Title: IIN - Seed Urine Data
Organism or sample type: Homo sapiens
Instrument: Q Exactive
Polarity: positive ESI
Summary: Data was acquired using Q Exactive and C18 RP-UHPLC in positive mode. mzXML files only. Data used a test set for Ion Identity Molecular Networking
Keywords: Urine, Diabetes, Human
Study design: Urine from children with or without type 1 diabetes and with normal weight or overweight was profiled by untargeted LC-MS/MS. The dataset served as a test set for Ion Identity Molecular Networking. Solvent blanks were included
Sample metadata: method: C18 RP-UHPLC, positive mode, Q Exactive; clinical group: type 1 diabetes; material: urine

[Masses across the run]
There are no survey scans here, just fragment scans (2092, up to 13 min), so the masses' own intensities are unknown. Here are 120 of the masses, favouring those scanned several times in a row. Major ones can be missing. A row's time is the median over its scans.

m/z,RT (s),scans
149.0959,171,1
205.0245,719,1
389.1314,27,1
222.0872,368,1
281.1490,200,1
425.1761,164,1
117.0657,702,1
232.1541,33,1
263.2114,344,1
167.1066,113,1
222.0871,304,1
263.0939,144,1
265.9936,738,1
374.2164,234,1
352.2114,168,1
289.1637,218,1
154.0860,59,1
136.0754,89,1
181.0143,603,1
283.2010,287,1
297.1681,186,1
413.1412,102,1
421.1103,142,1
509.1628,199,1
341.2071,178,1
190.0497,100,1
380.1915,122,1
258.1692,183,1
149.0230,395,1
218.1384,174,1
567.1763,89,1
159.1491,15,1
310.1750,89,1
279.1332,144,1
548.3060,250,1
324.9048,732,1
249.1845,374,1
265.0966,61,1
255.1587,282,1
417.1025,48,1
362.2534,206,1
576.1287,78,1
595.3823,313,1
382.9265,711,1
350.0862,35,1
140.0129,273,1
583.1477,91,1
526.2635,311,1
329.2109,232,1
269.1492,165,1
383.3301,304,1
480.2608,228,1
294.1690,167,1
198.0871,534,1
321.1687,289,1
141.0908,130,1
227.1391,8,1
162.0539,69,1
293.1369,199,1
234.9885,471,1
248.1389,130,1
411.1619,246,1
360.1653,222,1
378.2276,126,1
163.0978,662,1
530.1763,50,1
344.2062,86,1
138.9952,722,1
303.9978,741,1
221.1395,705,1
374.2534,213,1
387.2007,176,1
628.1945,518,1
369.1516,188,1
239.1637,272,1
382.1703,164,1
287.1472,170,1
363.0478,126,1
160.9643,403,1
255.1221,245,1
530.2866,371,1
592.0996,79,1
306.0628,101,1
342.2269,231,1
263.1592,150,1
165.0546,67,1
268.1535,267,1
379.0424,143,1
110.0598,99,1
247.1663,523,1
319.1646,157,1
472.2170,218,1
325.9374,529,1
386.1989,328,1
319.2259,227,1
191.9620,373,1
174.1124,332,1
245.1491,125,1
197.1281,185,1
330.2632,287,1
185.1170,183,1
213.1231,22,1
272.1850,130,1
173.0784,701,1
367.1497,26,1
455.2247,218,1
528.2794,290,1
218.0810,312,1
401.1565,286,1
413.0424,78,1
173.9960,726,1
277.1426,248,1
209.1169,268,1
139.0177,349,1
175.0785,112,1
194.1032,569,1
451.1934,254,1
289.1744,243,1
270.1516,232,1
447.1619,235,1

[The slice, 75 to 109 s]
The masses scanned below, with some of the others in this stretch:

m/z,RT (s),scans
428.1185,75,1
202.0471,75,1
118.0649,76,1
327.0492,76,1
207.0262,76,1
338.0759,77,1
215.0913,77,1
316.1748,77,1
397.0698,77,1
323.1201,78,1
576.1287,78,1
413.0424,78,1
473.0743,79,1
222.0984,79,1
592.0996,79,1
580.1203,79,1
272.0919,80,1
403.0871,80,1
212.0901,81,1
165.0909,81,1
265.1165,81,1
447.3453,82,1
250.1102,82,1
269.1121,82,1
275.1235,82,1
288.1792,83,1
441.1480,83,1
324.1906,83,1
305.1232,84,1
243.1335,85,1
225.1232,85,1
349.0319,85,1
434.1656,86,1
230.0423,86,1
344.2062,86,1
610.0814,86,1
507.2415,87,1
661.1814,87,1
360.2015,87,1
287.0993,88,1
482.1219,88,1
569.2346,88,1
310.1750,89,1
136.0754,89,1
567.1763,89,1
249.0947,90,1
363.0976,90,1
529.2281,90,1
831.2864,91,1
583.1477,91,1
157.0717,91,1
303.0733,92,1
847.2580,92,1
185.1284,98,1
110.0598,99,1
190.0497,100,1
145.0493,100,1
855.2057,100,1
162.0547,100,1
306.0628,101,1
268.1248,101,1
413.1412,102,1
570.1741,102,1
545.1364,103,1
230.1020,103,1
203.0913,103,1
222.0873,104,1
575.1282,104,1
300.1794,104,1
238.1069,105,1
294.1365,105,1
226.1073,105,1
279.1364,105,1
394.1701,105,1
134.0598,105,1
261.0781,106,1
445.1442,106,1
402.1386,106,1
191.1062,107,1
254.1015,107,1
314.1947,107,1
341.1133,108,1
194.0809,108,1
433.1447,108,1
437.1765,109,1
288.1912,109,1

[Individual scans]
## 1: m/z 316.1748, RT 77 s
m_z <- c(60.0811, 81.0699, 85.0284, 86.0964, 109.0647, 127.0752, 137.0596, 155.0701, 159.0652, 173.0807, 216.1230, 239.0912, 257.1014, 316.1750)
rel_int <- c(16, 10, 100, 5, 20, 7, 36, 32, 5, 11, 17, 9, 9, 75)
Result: Lipid: CAR 8:2;O2 (C15H25NO6, [M+H]+). Only the carbons, unsaturation and extra oxygens of the chain are known.
Annotated peaks:
316.1750 C15H26NO6+ (precursor)
257.1014 C12H17O6+ (C3H9N lost)
239.0912 C12H15O5+
216.1230 C10H18NO4+
173.0807 C8H13O4+
159.0652 C7H11O4+
155.0701 C8H11O3+
137.0596 C8H9O2+
127.0752 C7H11O2+
109.0647 C7H9O+
86.0964 C5H12N+
85.0284 C4H5O2+
81.0699 C6H9+
60.0811 C3H10N+

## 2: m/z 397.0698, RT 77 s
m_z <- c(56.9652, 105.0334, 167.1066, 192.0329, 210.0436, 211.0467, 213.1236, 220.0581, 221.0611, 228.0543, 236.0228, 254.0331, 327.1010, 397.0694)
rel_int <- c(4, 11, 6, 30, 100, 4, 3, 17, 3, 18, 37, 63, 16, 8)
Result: Ranked ion formulas (unconfirmed): C16H17N2O8S+ 0.80. The first would be C16H16N2O8S as [M+H]+. Assuming C16H17N2O8S+: peaks explained: 254.0331 C7H12NO7S+, 236.0228 C7H10NO6S+, 210.0436 C6H12NO5S+, 192.0329 C6H10NO4S+, 105.0334 C7H5O+.

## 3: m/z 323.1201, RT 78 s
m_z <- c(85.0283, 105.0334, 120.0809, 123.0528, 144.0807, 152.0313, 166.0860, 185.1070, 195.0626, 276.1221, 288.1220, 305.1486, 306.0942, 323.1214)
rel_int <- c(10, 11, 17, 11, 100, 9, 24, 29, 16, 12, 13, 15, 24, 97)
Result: Ion C13H20N2NaO6+, likely [M+Na]+ of C13H20N2O6; structure open.
Annotated peaks:
323.1214 C13H20N2NaO6+ (precursor)
306.0942 C13H17NNaO6+ (NH3 lost)
195.0626 C8H12NaO4+
185.1070 C12H13N2+
166.0860 C9H12NO2+
152.0313 C5H7NNaO3+
144.0807 C10H10N+
123.0528 C4H8N2NaO+
120.0809 C8H10N+
105.0334 C7H5O+
85.0283 C4H5O2+

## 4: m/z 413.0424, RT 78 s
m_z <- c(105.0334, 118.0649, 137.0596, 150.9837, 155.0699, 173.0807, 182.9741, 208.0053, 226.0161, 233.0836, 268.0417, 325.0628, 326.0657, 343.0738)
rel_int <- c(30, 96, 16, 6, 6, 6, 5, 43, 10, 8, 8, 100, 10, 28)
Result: Likely iron adduct ion: FeC18H17N2O6+.

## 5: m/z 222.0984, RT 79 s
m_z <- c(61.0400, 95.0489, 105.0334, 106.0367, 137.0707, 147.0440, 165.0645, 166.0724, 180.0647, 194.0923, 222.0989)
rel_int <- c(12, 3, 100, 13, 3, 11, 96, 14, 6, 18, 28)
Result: Tentatively Isosepiapterin, CCC(=O)C1=Nc2c([nH]c(N)nc2=O)NC1 (C9H11N5O2, [M+H]+). Likely class: Pteridines and derivatives.
Annotated peaks:
222.0989 C9H12N5O2+ (precursor)
166.0724 C6H8N5O+ (C3H4O lost)
165.0645 C6H7N5O+•
Chance of each structure:
0.63 Isosepiapterin, CCC(=O)C1=Nc2c([nH]c(N)nc2=O)NC1 as [M+H]+
0.08 Dihydrobiopterin, CC(O)C(O)C1=Nc2c([nH]c(N)nc2=O)NC1 as [M+H-H2O]+
0.29 something else

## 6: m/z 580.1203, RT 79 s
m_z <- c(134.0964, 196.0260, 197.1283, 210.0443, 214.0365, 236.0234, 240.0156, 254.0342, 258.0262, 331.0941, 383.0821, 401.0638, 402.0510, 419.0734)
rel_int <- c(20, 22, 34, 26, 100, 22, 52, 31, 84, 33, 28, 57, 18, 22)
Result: By mass alone: 134.0964 C9H12N+.

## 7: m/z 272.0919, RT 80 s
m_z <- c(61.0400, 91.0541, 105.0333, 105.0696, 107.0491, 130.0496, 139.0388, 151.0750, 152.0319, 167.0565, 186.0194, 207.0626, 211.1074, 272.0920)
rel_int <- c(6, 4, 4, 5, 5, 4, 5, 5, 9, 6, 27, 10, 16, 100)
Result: Ion C10H19NNaO4S+, likely [M+Na]+ of C10H19NO4S; structure open. Likely class: Carboxylic acids and derivatives.
Annotated peaks:
272.0920 C10H19NNaO4S+ (precursor)
186.0194 C5H9NNaO3S+ (C5H10O lost)
152.0319 C5H7NNaO3+
151.0750 C9H11O2+
139.0388 C7H7O3+
130.0496 C5H8NO3+
107.0491 C7H7O+
105.0696 C8H9+
105.0333 C7H5O+
91.0541 C7H7+
Chance of each structure for C10H19NO4S [M+Na]+:
0.38 N-acetylfelinine*, CC(=O)NC(CSC(C)(C)CCO)C(=O)O
0.62 something else

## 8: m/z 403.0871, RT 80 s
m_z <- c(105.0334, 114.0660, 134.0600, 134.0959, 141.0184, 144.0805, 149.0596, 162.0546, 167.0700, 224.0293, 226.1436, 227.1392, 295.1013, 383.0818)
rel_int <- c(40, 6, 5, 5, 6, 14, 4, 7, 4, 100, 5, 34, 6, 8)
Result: By mass alone: 144.0805 C10H10N+, 141.0184 C6H5O4+, 114.0660 C4H8N3O+. Ranked ion formulas (unconfirmed): C13H21N2NaO9P+ 0.16.

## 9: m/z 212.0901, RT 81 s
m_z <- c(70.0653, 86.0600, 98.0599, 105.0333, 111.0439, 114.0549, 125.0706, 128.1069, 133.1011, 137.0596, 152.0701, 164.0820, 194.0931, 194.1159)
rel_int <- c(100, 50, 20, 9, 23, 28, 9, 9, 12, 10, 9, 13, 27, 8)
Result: Best ion formula, uncertain: C8H15NNaO4+. The call may need more than this one scan.
Annotated peaks:
152.0701 C8H10NO2+
137.0596 C8H9O2+
128.1069 C7H14NO+ (CHNaO3 lost)
114.0549 C5H8NO2+ (C3H7NaO2 lost)
111.0439 C6H7O2+
105.0333 C7H5O+
98.0599 C5H8NO+
86.0600 C4H8NO+
70.0653 C4H8N+

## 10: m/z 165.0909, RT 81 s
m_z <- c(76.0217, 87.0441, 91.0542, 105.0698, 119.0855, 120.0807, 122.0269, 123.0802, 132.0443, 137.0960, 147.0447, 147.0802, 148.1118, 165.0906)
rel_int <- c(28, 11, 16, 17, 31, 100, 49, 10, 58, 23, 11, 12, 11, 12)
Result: Neutral losses: H2O to 147.0802, CO to 137.0960, CH2O2 to 119.0855, C2H4O2 to 105.0698. By mass alone: 137.0960 C9H13O+, 123.0802 C8H11O+, 120.0807 C8H10N+, 119.0855 C9H11+, 105.0698 C8H9+, 91.0542 C7H7+, 87.0441 C4H7O2+. Often a marker: 120.0807 (phenylalanine immonium), 91.0542 (benzyl or tropylium); isomers are possible.

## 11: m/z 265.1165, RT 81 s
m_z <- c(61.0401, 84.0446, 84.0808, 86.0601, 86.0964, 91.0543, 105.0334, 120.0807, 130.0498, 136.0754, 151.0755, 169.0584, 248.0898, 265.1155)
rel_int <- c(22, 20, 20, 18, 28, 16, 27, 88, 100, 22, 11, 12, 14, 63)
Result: Neutral losses: NH3 to 248.0898, C5H7NO3 to 136.0754. By mass alone: 151.0755 C9H11O2+, 136.0754 C8H10NO+, 130.0498 C5H8NO3+, 120.0807 C8H10N+, 91.0543 C7H7+, 86.0964 C5H12N+, 86.0601 C4H8NO+, 84.0808 C5H10N+, 84.0446 C4H6NO+. Often a marker: 136.0754 (tyrosine immonium), 120.0807 (phenylalanine immonium), 91.0543 (benzyl or tropylium); isomers are possible. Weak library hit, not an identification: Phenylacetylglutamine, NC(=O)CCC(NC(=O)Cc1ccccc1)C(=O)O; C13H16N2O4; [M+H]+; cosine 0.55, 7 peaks. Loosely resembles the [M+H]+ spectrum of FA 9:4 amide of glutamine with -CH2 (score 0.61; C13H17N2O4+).

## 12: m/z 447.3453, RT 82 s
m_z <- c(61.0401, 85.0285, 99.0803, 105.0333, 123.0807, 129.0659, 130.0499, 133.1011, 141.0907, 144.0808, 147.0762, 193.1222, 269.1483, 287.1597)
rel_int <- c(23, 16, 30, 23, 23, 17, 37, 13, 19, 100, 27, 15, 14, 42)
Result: Best ion formula, uncertain: C28H47O4+. This scan alone may not settle the call. Much of the strong signal is not assigned to this ion.

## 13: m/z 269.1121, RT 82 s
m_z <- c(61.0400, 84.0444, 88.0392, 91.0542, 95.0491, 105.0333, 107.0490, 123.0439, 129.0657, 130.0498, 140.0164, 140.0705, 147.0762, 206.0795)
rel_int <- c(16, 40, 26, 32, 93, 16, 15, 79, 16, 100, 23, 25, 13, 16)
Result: Ion C12H17N2O5+, likely [M+H]+ of C12H16N2O5; structure open. Likely class: Carboxylic acids and derivatives.
Annotated peaks:
147.0762 C5H11N2O3+
140.0705 C7H10NO2+
130.0498 C5H8NO3+
129.0657 C5H9N2O2+
123.0439 C7H7O2+
107.0490 C7H7O+
105.0333 C7H5O+
95.0491 C6H7O+
91.0542 C7H7+
88.0392 C3H6NO2+
84.0444 C4H6NO+

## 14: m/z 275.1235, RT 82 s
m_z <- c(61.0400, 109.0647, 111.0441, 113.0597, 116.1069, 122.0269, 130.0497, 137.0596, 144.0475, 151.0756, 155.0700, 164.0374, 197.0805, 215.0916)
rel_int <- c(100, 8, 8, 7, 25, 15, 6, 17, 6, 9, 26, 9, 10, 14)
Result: Best ion formula, uncertain: C11H19N2O6+.
Annotated peaks:
215.0916 C10H15O5+ (CH4N2O lost)
197.0805 C10H13O4+ (CH6N2O2 lost)
155.0700 C8H11O3+
151.0756 C9H11O2+
137.0596 C8H9O2+
130.0497 C5H8NO3+
116.1069 C6H14NO+
113.0597 C6H9O2+
111.0441 C6H7O2+
109.0647 C7H9O+

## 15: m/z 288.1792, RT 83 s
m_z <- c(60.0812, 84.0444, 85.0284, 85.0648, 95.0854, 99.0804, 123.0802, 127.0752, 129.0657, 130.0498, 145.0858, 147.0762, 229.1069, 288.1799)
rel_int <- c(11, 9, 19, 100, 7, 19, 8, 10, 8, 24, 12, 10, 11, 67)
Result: Ion C14H26NO5+, likely [M+H]+ of C14H25NO5; structure open.
Annotated peaks:
288.1799 C14H26NO5+ (precursor)
229.1069 C11H17O5+ (C3H9N lost)
145.0858 C7H13O3+
130.0498 C5H8NO3+
127.0752 C7H11O2+
123.0802 C8H11O+
99.0804 C6H11O+
95.0854 C7H11+
85.0648 C5H9O+
85.0284 C4H5O2+
84.0444 C4H6NO+
60.0812 C3H10N+
Chance of each structure for C14H25NO5 [M+H]+:
0.09 C[N+](C)(C)CC(CC(=O)[O-])OC(=O)CC1CCCCO1 (in silico)
0.91 something else

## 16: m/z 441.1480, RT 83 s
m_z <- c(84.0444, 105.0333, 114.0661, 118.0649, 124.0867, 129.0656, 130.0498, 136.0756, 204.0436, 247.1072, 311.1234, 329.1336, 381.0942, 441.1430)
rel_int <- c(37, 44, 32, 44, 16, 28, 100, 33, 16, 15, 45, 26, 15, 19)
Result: Ion C19H25N2O10+, likely [M+H]+ of C19H24N2O10; structure open.
Annotated peaks:
381.0942 C16H17N2O9+ (C3H8O lost)
329.1336 C14H21N2O7+
311.1234 C14H19N2O6+
247.1072 C13H15N2O3+
136.0756 C8H10NO+
130.0498 C5H8NO3+
129.0656 C5H9N2O2+
118.0649 C8H8N+
105.0333 C7H5O+
84.0444 C4H6NO+

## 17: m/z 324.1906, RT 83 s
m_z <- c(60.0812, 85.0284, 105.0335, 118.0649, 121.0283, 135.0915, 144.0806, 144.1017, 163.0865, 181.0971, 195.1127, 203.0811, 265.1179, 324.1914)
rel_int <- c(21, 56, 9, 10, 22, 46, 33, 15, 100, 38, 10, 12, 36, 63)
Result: Best ion formula, uncertain: C16H26N3O4+.
Annotated peaks:
324.1914 C16H26N3O4+ (precursor)
265.1179 C13H17N2O4+ (C3H9N lost)
195.1127 C10H15N2O2+
181.0971 C9H13N2O2+
163.0865 C9H11N2O+
144.1017 C7H14NO2+
144.0806 C10H10N+
135.0915 C8H11N2+
121.0283 C7H5O2+
118.0649 C8H8N+
105.0335 C7H5O+
85.0284 C4H5O2+
60.0812 C3H10N+

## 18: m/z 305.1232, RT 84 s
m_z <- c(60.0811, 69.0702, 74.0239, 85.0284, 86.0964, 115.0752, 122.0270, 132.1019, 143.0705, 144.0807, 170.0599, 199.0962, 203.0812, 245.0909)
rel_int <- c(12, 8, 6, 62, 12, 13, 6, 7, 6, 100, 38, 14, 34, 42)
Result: By mass alone: 144.0807 C10H10N+, 143.0705 C7H11O3+, 132.1019 C6H14NO2+, 115.0752 C6H11O2+, 86.0964 C5H12N+, 85.0284 C4H5O2+, 74.0239 C2H4NO2+, 69.0702 C5H9+, 60.0811 C3H10N+. Often a marker: 85.0284 (the acylcarnitine marker); isomers are possible.

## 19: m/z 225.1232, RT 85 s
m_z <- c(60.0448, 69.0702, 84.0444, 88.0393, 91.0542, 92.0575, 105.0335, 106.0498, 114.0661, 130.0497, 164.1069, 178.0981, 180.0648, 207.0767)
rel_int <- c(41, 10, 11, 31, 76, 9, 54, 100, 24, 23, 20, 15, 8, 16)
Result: Ion C11H17N2O3+, likely [M+H]+ of C11H16N2O3; structure open.
Annotated peaks:
180.0648 C9H10NO3+ (C2H7N lost)
164.1069 C10H14NO+ (CH3NO2 lost)
130.0497 C5H8NO3+ (C6H9N lost)
106.0498 C3H8NO3+
105.0335 C7H5O+
91.0542 C7H7+
88.0393 C3H6NO2+
84.0444 C4H6NO+
69.0702 C5H9+
60.0448 C2H6NO+

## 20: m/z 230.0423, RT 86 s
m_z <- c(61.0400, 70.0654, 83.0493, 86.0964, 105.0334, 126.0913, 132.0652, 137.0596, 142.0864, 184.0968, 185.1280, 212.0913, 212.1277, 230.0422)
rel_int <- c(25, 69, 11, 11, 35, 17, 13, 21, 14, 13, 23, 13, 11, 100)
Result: Best ion formula, uncertain: C7H13KNO5+.
Annotated peaks:
230.0422 C7H13KNO5+ (precursor)
132.0652 C5H10NO3+ (C2H3KO2 lost)
105.0334 C7H5O+
86.0964 C5H12N+
83.0493 C5H7O+
70.0654 C4H8N+

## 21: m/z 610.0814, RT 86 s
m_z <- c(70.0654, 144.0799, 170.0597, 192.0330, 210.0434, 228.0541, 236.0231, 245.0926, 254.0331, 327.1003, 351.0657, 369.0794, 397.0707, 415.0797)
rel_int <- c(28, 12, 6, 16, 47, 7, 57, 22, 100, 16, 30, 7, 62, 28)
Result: By mass alone: 70.0654 C4H8N+. Often a marker: 70.0654 (proline immonium); isomers are possible.

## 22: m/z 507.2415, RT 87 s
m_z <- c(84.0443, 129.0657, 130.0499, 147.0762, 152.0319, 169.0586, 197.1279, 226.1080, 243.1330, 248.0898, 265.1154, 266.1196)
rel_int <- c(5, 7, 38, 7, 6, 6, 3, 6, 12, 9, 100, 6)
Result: Best ion formula, uncertain: C22H36N4NaO8+. This scan alone may not settle the call.
Annotated peaks:
265.1154 C11H18N2NaO4+
248.0898 C11H15NNaO4+
243.1330 C11H19N2O4+
226.1080 C11H16NO4+
169.0586 C5H10N2NaO3+
152.0319 C5H7NNaO3+
147.0762 C5H11N2O3+
130.0499 C5H8NO3+
129.0657 C5H9N2O2+
84.0443 C4H6NO+

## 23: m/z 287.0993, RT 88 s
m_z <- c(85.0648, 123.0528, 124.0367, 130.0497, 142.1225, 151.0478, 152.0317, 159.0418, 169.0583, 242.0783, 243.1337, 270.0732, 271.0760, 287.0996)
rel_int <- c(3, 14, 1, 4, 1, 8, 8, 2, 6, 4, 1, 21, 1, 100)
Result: Formula C13H16N2O4, ion [M+Na]+. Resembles Phenylacetylglutamine (NC(=O)CCC(NC(=O)Cc1ccccc1)C(=O)O) but not peak for peak; possibly an isomer.
Annotated peaks:
287.0996 C13H16N2NaO4+ (precursor)
270.0732 C13H13NNaO4+ (NH3 lost)
169.0583 C5H10N2NaO3+
152.0317 C5H7NNaO3+
151.0478 C5H8N2NaO2+
123.0528 C4H8N2NaO+

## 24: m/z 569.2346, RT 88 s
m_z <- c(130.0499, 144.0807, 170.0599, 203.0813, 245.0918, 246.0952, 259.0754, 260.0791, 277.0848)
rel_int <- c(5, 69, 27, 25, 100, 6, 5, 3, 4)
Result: By mass alone: 144.0807 C10H10N+.

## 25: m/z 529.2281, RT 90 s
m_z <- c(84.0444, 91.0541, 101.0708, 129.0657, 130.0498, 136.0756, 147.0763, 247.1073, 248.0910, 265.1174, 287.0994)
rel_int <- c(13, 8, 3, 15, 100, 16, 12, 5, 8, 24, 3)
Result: Appears at about the same time as scan 23, and together they fit one molecule, C13H16N2O4, as [M+Na]+ there and [2M+H]+ here. The ion is then C26H33N4O8+.
Annotated peaks:
265.1174 C13H17N2O4+
248.0910 C13H14NO4+
247.1073 C13H15N2O3+
147.0763 C5H11N2O3+
136.0756 C8H10NO+
130.0498 C5H8NO3+
129.0657 C5H9N2O2+
91.0541 C7H7+
84.0444 C4H6NO+

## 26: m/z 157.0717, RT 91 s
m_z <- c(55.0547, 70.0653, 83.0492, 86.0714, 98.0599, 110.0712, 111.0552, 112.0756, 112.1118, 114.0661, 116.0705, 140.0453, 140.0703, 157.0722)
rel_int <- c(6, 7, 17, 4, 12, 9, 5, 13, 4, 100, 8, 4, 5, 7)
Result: Ion formula C5H9N4O2+; adduct and structure open.
Annotated peaks:
157.0722 C5H9N4O2+ (precursor)
140.0453 C5H6N3O2+ (NH3 lost)
114.0661 C4H8N3O+ (HNCO lost)
86.0714 C3H8N3+ (C2HNO2 lost)
70.0653 C4H8N+ (CHN3O2 lost)

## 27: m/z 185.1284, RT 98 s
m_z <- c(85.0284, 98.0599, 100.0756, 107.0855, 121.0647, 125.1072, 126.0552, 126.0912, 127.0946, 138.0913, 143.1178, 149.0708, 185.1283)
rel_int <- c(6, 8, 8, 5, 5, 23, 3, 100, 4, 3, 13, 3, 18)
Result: Ion formula C9H17N2O2+; adduct and structure open.
Annotated peaks:
185.1283 C9H17N2O2+ (precursor)
143.1178 C7H15N2O+ (C2H2O lost)
126.0912 C7H12NO+ (C2H5NO lost)
125.1072 C7H13N2+ (C2H4O2 lost)
121.0647 C8H9O+
107.0855 C8H11+ (CH6N2O2 lost)
100.0756 C5H10NO+ (C4H7NO lost)
98.0599 C5H8NO+ (C4H9NO lost)
85.0284 C4H5O2+

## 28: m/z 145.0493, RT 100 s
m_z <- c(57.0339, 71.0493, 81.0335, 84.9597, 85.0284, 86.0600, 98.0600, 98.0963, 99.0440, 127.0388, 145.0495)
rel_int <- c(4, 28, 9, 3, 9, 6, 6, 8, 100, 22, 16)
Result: Ion formula C6H9O4+; adduct and structure open.
Annotated peaks:
145.0495 C6H9O4+ (precursor)
127.0388 C6H7O3+ (H2O lost)
99.0440 C5H7O2+ (CH2O2 lost)
85.0284 C4H5O2+ (C2H4O2 lost)
81.0335 C5H5O+ (CH2O2 + H2O lost)
71.0493 C4H7O+ (C2H2O3 lost)

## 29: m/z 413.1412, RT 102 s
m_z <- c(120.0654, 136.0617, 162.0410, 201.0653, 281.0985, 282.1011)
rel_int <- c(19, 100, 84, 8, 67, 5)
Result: Level 2: N6-Threonylcarbamoyladenosine | C15H20N6O8 | [M+H]+ | CC(O)C(NC(=O)Nc1ncnc2c1ncn2C1OC(CO)C(O)C1O)C(=O)O.
Annotated peaks:
281.0985 C10H13N6O4+ (piece *n1cnc2c(NC(=O)NC(C(=O)O)C(C)O)ncnc21)
162.0410 C6H4N5O+
136.0617 C5H6N5+ protonated adenine
120.0654 C4H10NO3+ (piece *NC(C(=O)O)C(C)O)

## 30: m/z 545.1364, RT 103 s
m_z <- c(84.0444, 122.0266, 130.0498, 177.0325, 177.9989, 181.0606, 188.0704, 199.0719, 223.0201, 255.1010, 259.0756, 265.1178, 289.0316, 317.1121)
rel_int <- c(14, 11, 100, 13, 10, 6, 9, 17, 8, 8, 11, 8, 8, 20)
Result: Ion C21H29N4O9S2+, likely [M+H]+ of C21H28N4O9S2; structure open. Likely class: Carboxylic acids and derivatives.
Annotated peaks:
265.1178 C13H17N2O4+
199.0719 C8H11N2O4+
188.0704 C11H10NO2+
181.0606 C8H9N2O3+
130.0498 C5H8NO3+
122.0266 C3H8NO2S+
84.0444 C4H6NO+
Chance of each structure for C21H28N4O9S2 [M+H]+:
0.20 NC(CSSCC(NC(=O)CCC(NC(=O)Cc1ccccc1)C(=O)O)C(=O)NCC(=O)O)C(=O)O (in silico)
0.80 something else

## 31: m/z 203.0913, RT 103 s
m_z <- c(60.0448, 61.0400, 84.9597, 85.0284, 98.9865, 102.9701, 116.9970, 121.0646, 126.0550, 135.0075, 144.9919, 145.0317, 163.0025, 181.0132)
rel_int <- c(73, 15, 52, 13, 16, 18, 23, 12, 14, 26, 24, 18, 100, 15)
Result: Ion formula C9H15O5+; adduct and structure open. This scan alone may not settle the call. Much of the strong signal is not assigned to this ion.

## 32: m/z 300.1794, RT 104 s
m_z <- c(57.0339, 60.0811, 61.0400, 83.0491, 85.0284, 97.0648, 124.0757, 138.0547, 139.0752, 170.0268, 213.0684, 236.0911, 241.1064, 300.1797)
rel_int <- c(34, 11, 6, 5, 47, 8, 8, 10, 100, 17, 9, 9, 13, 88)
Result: Fragments are those of a acylcarnitine. Mass fits CAR 8:2;O, C15H25NO5, as [M+H]+.
Annotated peaks:
300.1797 C15H26NO5+ (precursor)
241.1064 C12H17O5+ (C3H9N lost)
139.0752 C8H11O2+
138.0547 C7H8NO2+
124.0757 C7H10NO+
97.0648 C6H9O+
85.0284 C4H5O2+
83.0491 C5H7O+
60.0811 C3H10N+
57.0339 C3H5O+

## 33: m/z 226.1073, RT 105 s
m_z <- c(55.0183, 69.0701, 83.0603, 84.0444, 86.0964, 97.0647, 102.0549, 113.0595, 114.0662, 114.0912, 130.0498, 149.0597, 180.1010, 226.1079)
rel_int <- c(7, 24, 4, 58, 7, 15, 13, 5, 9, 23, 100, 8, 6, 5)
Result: Ion formula C11H16NO4+; adduct and structure open. Likely class: Carboxylic acids and derivatives.
Annotated peaks:
226.1079 C11H16NO4+ (precursor)
180.1010 C10H14NO2+ (CH2O2 lost)
149.0597 C9H9O2+ (C2H7NO2 lost)
130.0498 C5H8NO3+ (C6H8O lost)
114.0912 C6H12NO+
113.0595 C6H9O2+
102.0549 C4H8NO2+
97.0647 C6H9O+
86.0964 C5H12N+
84.0444 C4H6NO+
69.0701 C5H9+
55.0183 C3H3O+

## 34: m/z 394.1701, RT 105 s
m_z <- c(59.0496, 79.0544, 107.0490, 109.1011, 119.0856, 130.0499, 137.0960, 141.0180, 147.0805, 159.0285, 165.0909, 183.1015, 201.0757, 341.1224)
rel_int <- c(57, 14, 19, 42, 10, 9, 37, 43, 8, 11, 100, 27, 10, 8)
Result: Ion C16H28NO10+, likely [M+NH4]+ of C16H24O10; structure open.
Annotated peaks:
341.1224 C16H21O8+ (2 H2O + NH3 lost)
201.0757 C9H13O5+
183.1015 C10H15O3+
165.0909 C10H13O2+
159.0285 C6H7O5+
147.0805 C10H11O+
141.0180 C6H5O4+
137.0960 C9H13O+
119.0856 C9H11+
109.1011 C8H13+
107.0490 C7H7O+
79.0544 C6H7+
59.0496 C3H7O+

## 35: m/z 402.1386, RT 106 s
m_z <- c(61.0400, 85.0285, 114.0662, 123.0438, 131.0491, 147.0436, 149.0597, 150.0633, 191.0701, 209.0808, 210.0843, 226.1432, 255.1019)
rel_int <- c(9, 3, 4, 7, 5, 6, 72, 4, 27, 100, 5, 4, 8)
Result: Ion C17H24NO10+, likely [M+NH4]+ of C17H20O10; structure open.
Annotated peaks:
255.1019 C16H15O3+
226.1432 C12H20NO3+
209.0808 C11H13O4+
191.0701 C11H11O3+
149.0597 C9H9O2+
147.0436 C9H7O2+
131.0491 C9H7O+
123.0438 C7H7O2+
Chance of each structure for C17H20O10 [M+NH4]+:
0.18 O=C1CCC(Cc2ccc(O)c(OC3OC(C(=O)O)C(O)C(O)C3O)c2)O1
0.10 O=C1CCC(Cc2ccc(OC3OC(C(=O)O)C(O)C(O)C3O)c(O)c2)O1
0.72 something else

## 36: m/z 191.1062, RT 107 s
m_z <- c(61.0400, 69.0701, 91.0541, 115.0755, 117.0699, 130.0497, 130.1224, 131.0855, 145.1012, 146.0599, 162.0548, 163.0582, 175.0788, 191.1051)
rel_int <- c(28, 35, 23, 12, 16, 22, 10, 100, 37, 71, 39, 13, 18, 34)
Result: Ion formula C12H15O2+; adduct and structure open.
Annotated peaks:
191.1051 C12H15O2+ (precursor)
145.1012 C11H13+ (CH2O2 lost)
131.0855 C10H11+ (C2H4O2 lost)
117.0699 C9H9+ (C3H6O2 lost)
115.0755 C6H11O2+ (C6H4 lost)
91.0541 C7H7+
69.0701 C5H9+

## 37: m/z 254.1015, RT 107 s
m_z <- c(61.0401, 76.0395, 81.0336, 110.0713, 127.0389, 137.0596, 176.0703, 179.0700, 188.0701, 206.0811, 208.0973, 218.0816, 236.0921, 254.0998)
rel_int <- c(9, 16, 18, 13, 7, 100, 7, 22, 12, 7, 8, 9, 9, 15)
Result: Ion C12H16NO5+, likely [M+H]+ of C12H15NO5; structure open. Likely class: Carboxylic acids and derivatives.
Annotated peaks:
254.0998 C12H16NO5+ (precursor)
236.0921 C12H14NO4+ (H2O lost)
218.0816 C12H12NO3+ (2 H2O lost)
208.0973 C11H14NO3+ (CH2O2 lost)
206.0811 C11H12NO3+ (CH4O2 lost)
188.0701 C11H10NO2+
179.0700 C10H11O3+ (C2H5NO2 lost)
176.0703 C10H10NO2+ (C2H6O3 lost)
137.0596 C8H9O2+
127.0389 C6H7O3+
81.0336 C5H5O+
76.0395 C2H6NO2+

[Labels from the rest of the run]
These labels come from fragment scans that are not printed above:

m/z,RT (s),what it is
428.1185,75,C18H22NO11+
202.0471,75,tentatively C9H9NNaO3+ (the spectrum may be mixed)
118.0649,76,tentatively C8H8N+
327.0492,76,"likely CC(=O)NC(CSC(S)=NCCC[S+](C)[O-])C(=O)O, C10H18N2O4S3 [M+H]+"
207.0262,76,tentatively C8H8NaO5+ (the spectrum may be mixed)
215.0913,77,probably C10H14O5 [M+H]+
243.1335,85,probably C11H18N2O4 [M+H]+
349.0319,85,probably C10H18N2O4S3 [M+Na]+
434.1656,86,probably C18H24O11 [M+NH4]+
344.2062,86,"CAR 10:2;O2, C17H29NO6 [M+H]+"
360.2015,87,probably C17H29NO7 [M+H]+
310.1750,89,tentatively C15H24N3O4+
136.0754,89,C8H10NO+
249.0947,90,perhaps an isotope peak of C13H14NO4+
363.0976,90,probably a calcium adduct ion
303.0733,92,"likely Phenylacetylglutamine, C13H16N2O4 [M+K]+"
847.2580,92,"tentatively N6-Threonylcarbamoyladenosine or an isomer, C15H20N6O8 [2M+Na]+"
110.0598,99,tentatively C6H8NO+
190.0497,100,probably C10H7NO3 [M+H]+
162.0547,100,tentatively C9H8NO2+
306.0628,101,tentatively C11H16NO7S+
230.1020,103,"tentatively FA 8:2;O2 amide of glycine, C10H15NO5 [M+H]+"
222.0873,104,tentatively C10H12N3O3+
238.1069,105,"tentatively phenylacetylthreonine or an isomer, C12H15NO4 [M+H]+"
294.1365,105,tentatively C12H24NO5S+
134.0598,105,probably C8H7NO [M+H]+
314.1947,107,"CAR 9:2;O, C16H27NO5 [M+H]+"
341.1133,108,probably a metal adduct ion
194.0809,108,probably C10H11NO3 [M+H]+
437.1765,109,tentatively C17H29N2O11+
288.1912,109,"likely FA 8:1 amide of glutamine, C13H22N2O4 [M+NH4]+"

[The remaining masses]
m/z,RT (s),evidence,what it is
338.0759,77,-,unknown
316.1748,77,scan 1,"CAR 8:2;O2, C15H25NO6 [M+H]+"
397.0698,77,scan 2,unknown
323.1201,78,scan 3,probably C13H20N2O6 [M+Na]+
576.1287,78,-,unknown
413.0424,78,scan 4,probably an iron adduct ion
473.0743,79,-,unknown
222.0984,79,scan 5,"tentatively Isosepiapterin, C9H11N5O2 [M+H]+"
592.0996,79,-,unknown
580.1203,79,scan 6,unknown
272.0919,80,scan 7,probably C10H19NO4S [M+Na]+
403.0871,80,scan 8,unknown
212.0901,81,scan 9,tentatively C8H15NNaO4+
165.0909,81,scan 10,unknown
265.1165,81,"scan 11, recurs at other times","unknown (perhaps background, or a peak's tail)"
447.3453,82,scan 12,tentatively C28H47O4+ (the spectrum may be mixed)
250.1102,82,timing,probably [M+H]+ of the molecule that gives 272.0919 (C10H19NO4S)
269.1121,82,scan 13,probably C12H16N2O5 [M+H]+
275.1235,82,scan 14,tentatively C11H19N2O6+
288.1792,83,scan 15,probably C14H25NO5 [M+H]+
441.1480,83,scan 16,probably C19H24N2O10 [M+H]+
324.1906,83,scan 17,tentatively C16H26N3O4+
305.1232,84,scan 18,unknown
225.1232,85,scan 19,probably C11H16N2O3 [M+H]+
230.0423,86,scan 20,tentatively C7H13KNO5+
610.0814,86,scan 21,unknown
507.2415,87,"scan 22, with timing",probably [2M+Na]+ of the molecule that gives 243.1335 (C11H18N2O4)
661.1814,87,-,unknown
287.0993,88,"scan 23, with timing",probably [M+Na]+ of the molecule that gives 303.0733 (likely Phenylacetylglutamine)
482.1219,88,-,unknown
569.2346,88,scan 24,unknown
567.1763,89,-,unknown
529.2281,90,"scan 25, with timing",probably [2M+H]+ of the molecule that gives 303.0733 (likely Phenylacetylglutamine)
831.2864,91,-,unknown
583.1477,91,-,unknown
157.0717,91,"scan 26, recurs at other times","C5H9N4O2+ (perhaps background, or a peak's tail)"
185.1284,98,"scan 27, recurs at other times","C9H17N2O2+ (perhaps background, or a peak's tail)"
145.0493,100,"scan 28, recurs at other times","C6H9O4+ (perhaps background, or a peak's tail)"
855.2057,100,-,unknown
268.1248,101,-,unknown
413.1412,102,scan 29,"putatively N6-Threonylcarbamoyladenosine, C15H20N6O8 [M+H]+"
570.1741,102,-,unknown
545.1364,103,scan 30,probably C21H28N4O9S2 [M+H]+
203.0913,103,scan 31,probably C9H15O5+ (the spectrum may be mixed)
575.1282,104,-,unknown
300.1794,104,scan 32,"CAR 8:2;O, C15H25NO5 [M+H]+"
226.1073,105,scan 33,C11H16NO4+
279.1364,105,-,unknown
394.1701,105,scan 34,probably C16H24O10 [M+NH4]+
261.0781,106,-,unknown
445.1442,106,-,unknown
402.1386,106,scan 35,probably C17H20O10 [M+NH4]+
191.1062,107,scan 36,C12H15O2+
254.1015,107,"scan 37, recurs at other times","probably C12H15NO5 [M+H]+ (perhaps background, or a peak's tail)"
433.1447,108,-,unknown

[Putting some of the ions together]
- At 80 s, 2 masses probably come from one molecule, C10H19NO4S: 272.0919 [M+Na]+ and 250.1102 [M+H]+.
- At 85 s, 2 masses probably come from one molecule, C11H18N2O4: 243.1335 [M+H]+ and 507.2415 [2M+Na]+.
- At 92 s, 3 masses probably come from one molecule, likely Phenylacetylglutamine (C13H16N2O4): 303.0733 [M+K]+, 287.0993 [M+Na]+ and 529.2281 [2M+H]+.